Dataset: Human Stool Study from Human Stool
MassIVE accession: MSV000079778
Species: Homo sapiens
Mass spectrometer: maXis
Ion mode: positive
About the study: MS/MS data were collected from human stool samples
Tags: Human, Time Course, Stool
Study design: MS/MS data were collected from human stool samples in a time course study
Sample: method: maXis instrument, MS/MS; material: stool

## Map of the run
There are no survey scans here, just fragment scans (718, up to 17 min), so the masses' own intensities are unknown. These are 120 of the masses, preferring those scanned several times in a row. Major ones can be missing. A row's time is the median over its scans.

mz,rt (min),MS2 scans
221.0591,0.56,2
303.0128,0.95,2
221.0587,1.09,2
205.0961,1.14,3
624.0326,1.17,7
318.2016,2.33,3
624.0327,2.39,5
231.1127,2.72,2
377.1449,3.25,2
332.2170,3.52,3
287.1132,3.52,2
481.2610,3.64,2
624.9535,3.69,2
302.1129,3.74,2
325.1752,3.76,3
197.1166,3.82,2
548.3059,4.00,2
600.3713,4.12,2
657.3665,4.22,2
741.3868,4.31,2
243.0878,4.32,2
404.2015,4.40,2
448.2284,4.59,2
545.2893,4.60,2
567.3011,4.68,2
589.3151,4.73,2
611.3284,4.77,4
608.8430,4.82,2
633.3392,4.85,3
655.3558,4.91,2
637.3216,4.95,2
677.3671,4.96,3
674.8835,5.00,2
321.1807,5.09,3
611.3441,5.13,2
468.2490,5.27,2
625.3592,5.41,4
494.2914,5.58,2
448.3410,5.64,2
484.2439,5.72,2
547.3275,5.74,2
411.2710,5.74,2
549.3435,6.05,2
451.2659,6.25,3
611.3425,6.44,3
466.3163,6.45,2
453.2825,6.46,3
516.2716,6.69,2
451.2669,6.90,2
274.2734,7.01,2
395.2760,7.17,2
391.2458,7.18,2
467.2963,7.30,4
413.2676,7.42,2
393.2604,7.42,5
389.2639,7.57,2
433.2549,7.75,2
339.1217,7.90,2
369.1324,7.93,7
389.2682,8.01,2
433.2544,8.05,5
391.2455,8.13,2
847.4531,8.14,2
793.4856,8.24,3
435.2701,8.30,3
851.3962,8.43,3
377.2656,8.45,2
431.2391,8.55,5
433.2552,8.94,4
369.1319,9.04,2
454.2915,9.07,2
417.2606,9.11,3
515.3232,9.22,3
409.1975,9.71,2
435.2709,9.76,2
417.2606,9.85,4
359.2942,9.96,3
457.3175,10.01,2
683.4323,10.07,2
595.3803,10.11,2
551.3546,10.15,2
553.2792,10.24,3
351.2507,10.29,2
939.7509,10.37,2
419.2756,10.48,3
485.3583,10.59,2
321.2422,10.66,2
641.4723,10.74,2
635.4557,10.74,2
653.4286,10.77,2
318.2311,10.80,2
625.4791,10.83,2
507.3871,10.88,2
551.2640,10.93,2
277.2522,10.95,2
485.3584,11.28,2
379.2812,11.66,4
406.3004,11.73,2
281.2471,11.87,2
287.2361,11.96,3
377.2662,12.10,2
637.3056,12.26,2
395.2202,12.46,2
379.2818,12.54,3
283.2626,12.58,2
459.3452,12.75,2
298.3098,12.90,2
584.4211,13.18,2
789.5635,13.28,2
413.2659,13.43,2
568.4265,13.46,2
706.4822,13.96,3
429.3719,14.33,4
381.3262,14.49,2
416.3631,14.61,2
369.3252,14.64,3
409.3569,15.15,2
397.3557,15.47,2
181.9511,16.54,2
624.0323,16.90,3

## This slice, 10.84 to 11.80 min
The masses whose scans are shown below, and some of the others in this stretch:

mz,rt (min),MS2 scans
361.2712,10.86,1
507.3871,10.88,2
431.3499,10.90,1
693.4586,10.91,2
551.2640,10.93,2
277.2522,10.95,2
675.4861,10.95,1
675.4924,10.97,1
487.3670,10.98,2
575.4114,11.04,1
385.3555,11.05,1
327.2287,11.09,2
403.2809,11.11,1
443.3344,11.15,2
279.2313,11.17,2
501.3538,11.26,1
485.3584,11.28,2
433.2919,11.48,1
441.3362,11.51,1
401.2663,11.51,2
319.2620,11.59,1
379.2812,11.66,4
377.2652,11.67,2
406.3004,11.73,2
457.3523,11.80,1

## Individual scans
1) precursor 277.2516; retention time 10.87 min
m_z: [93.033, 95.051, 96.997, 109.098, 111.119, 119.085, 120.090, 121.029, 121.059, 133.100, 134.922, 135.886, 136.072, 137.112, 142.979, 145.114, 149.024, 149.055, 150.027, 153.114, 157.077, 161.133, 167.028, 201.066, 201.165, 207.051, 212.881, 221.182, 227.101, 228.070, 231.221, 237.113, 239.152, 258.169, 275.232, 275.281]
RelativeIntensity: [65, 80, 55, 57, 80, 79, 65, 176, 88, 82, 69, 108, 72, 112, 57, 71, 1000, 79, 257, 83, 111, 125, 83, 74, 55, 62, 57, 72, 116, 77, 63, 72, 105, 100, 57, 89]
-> Ion formula probably C19H33O+. This scan alone may not settle the call. Much of the strong signal is not assigned to this ion.

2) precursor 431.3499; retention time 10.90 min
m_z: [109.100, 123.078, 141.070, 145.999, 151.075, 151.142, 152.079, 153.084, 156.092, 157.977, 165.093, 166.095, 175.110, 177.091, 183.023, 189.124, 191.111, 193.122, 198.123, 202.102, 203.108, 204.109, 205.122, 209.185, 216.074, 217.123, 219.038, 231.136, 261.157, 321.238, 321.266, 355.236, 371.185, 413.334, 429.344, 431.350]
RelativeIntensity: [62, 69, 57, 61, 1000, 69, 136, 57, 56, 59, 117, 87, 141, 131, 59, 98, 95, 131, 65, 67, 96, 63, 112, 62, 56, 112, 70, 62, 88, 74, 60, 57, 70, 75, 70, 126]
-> Ion C28H47O3+, likely [M+H]+ of C28H46O3; structure open. Estimated probability 0.79. Class: Prenol lipids. This scan alone may not settle the call.
Assigned peaks:
m/z 109.100 C8H13+
m/z 123.078 C8H11O+
m/z 141.070 C11H9+
m/z 151.075 C9H11O2+
m/z 165.093 C10H13O2+
m/z 175.110 C12H15O+
m/z 177.091 C11H13O2+
m/z 193.122 C12H17O2+
m/z 203.108 C13H15O2+
m/z 205.122 C13H17O2+
m/z 217.123 C14H17O2+
m/z 231.136 C15H19O2+
m/z 321.238 C20H33O3+
Possible structures for C28H46O3 [M+H]+ (probability):
Cc1c(O)cc2c(c1C)OC(C)(C(=O)CCC(C)CCCC(C)CCCC(C)C)CC2 (in silico), p=0.07
Cc1c(O)cc2c(c1C)OC(C)(CCCC(C)CCCC(C)CCCC(C)C)CC2=O, p=0.04
something else, p=0.89

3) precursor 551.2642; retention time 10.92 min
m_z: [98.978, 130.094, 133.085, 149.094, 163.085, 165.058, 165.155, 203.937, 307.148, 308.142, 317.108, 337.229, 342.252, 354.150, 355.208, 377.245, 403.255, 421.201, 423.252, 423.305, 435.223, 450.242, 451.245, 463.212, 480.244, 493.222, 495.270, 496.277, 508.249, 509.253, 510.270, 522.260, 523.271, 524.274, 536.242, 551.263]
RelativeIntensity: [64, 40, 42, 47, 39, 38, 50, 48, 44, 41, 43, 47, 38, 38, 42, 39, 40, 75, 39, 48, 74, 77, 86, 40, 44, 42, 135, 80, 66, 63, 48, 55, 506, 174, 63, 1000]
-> Precursor loses CO to 523.271, C2H2O to 509.253. No confident formula. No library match.

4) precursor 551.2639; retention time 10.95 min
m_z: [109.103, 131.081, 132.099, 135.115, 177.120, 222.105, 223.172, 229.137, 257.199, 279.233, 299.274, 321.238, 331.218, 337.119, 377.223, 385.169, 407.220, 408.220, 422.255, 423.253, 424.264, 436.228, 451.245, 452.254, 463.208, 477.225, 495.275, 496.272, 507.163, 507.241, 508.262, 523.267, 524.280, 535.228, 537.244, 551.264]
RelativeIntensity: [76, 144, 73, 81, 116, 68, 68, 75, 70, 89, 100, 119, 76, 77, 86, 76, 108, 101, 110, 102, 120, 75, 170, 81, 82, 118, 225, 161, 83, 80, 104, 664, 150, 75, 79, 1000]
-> Precursor loses CO to 523.267, HNCO to 508.262. No confident formula. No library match.

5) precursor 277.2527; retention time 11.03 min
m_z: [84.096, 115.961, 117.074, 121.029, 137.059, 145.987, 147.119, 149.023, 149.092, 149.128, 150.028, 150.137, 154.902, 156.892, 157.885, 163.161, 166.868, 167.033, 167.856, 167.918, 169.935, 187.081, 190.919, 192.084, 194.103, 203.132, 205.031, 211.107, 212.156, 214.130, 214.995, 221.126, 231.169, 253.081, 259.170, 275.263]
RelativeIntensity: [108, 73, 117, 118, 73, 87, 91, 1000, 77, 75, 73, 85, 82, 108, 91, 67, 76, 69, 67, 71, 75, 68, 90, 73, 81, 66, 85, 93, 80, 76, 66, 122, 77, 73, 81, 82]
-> Ion formula probably C19H33O+. This scan alone may not settle the call. Much of the strong signal is not assigned to this ion.

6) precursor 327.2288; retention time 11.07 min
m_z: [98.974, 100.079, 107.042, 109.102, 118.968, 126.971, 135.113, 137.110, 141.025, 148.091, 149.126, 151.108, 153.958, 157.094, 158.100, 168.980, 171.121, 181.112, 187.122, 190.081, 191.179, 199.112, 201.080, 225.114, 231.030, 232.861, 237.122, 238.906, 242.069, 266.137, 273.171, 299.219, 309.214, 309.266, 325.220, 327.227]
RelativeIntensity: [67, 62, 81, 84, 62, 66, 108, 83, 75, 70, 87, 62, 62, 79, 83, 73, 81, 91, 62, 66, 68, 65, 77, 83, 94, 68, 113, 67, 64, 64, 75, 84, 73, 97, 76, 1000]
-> Ion formula probably C20H32NaO2+. This ion alone may not settle the call.

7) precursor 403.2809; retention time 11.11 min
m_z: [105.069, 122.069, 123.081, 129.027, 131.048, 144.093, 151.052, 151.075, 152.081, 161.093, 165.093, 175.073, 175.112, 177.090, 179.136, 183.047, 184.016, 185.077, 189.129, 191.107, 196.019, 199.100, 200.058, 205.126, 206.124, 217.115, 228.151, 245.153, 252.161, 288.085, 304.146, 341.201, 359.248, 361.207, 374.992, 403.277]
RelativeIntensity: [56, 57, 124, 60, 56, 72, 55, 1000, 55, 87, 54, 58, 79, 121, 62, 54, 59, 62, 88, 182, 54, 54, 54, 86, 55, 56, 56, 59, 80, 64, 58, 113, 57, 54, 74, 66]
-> Ion formula probably C25H39O4+. This scan alone may not settle the call. Estimated probability 0.79.
Assigned peaks:
m/z 105.069 C8H9+
m/z 123.081 C8H11O+
m/z 131.048 C9H7O+
m/z 151.075 C9H11O2+
m/z 175.112 C12H15O+
m/z 177.090 C11H13O2+
m/z 189.129 C13H17O+
m/z 191.107 C12H15O2+
m/z 245.153 C16H21O2+

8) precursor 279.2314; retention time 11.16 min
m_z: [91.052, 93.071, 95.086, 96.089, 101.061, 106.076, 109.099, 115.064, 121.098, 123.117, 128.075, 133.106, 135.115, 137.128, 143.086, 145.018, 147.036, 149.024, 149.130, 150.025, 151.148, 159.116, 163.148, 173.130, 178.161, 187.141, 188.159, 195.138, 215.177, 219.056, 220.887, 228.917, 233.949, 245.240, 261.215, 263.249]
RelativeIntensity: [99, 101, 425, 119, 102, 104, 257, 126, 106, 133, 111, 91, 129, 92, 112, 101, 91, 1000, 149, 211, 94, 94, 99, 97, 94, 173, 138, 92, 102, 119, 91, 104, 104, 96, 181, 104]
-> Ion formula probably C18H31O2+. Much of the strong signal is not assigned to this ion.

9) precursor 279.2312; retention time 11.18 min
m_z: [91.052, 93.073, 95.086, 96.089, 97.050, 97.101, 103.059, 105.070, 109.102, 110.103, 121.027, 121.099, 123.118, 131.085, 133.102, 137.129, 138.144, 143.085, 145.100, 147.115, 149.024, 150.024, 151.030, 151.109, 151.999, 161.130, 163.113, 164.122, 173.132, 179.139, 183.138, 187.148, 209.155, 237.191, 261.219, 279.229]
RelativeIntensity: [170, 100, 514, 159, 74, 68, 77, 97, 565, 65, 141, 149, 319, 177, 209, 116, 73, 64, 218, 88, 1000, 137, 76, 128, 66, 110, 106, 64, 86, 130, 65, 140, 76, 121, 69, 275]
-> Composition C18H31O2+; not identified further. Much of the strong signal is not assigned to this ion.

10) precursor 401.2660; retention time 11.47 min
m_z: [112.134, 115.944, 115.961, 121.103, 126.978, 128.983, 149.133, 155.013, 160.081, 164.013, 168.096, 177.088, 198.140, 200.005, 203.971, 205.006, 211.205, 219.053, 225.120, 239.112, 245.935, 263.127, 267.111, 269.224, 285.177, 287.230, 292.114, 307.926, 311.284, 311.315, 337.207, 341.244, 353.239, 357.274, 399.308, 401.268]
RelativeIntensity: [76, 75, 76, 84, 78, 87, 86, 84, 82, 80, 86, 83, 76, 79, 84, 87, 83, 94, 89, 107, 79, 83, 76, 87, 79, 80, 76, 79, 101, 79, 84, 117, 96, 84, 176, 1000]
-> Ion formula probably C23H38NaO4+. This scan alone may not settle the call.

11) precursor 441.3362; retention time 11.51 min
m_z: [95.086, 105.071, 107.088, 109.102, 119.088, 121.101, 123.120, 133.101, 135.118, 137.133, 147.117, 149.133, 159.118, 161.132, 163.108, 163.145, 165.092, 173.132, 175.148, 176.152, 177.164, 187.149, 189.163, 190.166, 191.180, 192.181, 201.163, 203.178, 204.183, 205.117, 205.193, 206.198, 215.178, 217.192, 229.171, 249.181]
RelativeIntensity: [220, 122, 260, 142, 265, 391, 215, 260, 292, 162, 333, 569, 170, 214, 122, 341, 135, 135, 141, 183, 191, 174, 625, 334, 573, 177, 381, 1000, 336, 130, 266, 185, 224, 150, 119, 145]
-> Composition C29H45O3+; not identified further. This scan alone may not settle the call. Estimated probability 0.98.
Assigned peaks:
m/z 95.086 C7H11+
m/z 105.071 C8H9+
m/z 109.102 C8H13+
m/z 121.101 C9H13+
m/z 133.101 C10H13+
m/z 135.118 C10H15+
m/z 137.133 C10H17+
m/z 147.117 C11H15+
m/z 149.133 C11H17+
m/z 159.118 C12H15+
m/z 161.132 C12H17+
m/z 165.092 C10H13O2+
m/z 173.132 C13H17+
m/z 175.148 C13H19+
m/z 177.164 C13H21+
m/z 187.149 C14H19+
m/z 189.163 C14H21+
m/z 191.180 C14H23+
m/z 201.163 C15H21+
m/z 203.178 C15H23+
m/z 205.193 C15H25+
m/z 215.178 C16H23+
m/z 217.192 C16H25+

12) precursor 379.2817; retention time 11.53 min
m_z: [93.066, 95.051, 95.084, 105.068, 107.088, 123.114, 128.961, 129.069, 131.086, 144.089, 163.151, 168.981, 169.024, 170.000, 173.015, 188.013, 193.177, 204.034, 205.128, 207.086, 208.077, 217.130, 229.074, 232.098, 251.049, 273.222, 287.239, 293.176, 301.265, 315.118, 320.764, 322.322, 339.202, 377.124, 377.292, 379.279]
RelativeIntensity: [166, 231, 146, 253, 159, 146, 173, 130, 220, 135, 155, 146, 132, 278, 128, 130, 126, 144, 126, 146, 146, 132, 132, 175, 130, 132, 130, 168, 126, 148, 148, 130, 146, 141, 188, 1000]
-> Ion formula probably C23H39O4+. This scan alone may not settle the call. Much of the strong signal is not assigned to this ion.

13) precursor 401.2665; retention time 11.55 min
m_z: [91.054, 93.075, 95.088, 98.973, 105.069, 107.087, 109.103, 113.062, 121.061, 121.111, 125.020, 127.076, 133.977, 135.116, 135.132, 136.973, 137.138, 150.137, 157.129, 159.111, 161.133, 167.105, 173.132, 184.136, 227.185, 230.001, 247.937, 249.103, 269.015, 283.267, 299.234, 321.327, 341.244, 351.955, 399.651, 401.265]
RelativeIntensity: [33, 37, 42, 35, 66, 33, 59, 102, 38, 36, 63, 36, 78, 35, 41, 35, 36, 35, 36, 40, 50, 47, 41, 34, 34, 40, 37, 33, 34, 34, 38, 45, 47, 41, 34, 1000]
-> Ion formula probably C25H37O4+. This scan alone may not settle the call.

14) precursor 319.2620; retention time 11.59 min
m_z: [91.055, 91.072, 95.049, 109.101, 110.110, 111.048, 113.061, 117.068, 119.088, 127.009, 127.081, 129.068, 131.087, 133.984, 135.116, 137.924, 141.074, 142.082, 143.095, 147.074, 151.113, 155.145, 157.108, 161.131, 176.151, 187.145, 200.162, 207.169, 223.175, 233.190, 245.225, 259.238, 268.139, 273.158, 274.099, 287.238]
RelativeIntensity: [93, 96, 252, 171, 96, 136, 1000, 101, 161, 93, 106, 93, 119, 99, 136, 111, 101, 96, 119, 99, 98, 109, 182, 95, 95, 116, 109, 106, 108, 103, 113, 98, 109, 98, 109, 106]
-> Ion formula probably C21H35O2+. Estimated probability 0.66.
Assigned peaks:
m/z 91.055 C7H7+
m/z 95.049 C6H7O+
m/z 109.101 C8H13+
m/z 113.061 C6H9O2+
m/z 117.068 C9H9+
m/z 129.068 C10H9+
m/z 131.087 C10H11+
m/z 135.116 C10H15+
m/z 151.113 C10H15O+
m/z 155.145 C10H19O+
m/z 161.131 C12H17+
m/z 233.190 C16H25O+ (C5H10O lost)
m/z 245.225 C18H29+ (C3H6O2 lost)
m/z 287.238 C20H31O+ (CH4O lost)
Possible structures for C21H34O2 [M+H]+ (probability):
3alpha-hydroxy-5alpha-pregnan-20-one, CC(=O)C1CCC2C3CCC4CC(O)CCC4(C)C3CCC12C, p=0.25
CC(=O)OC1CCC2C3CCC4CCCCC4(C)C3CCC12C, p=0.07
CC1CC(=O)CC2CCC3C(CCC4(C)C3CCC4(C)O)C12C, p=0.03
something else, p=0.65

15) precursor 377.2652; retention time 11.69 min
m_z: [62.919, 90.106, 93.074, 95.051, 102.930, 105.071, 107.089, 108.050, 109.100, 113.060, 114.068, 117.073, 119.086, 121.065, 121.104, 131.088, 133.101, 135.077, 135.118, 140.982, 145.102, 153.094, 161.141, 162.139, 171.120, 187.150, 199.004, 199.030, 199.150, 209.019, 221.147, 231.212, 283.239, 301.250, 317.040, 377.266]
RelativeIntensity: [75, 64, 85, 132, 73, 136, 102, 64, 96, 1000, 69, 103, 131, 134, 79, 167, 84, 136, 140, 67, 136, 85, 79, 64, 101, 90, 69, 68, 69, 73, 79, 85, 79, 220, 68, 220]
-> Low-mass fragments fit 135.118 C10H15+, 95.051 C6H7O+. Formula candidates: C18H37N2O6+, score 0.20. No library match.

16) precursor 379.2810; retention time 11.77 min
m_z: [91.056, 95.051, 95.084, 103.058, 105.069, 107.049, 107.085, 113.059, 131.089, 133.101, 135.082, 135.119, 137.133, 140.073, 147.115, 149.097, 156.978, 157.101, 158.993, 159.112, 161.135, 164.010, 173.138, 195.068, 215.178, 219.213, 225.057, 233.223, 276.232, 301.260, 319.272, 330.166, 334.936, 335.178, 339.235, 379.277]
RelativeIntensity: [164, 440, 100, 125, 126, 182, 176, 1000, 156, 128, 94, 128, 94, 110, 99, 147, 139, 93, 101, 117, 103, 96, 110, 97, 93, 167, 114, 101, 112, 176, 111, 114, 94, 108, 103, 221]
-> Ion formula probably C23H39O4+. This scan alone may not settle the call.

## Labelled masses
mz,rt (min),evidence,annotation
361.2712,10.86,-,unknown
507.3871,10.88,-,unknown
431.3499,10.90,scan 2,probably C28H46O3 [M+H]+
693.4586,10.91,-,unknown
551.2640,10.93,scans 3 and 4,unknown
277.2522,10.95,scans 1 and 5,tentatively C19H33O+ (the spectrum may be mixed)
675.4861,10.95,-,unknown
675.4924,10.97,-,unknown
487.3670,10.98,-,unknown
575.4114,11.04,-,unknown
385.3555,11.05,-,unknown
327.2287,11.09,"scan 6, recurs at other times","tentatively C20H32NaO2+ (perhaps background, or a peak's tail)"
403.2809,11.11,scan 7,tentatively C25H39O4+
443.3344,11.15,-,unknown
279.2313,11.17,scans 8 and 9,tentatively C18H31O2+ (the spectrum may be mixed)
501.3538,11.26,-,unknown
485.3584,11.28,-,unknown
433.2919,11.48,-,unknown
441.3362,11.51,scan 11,probably C29H45O3+
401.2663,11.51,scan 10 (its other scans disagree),tentatively C23H38NaO4+
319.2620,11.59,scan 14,tentatively C21H35O2+
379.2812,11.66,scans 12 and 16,tentatively C23H39O4+ (the spectrum may be mixed)
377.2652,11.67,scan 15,unknown
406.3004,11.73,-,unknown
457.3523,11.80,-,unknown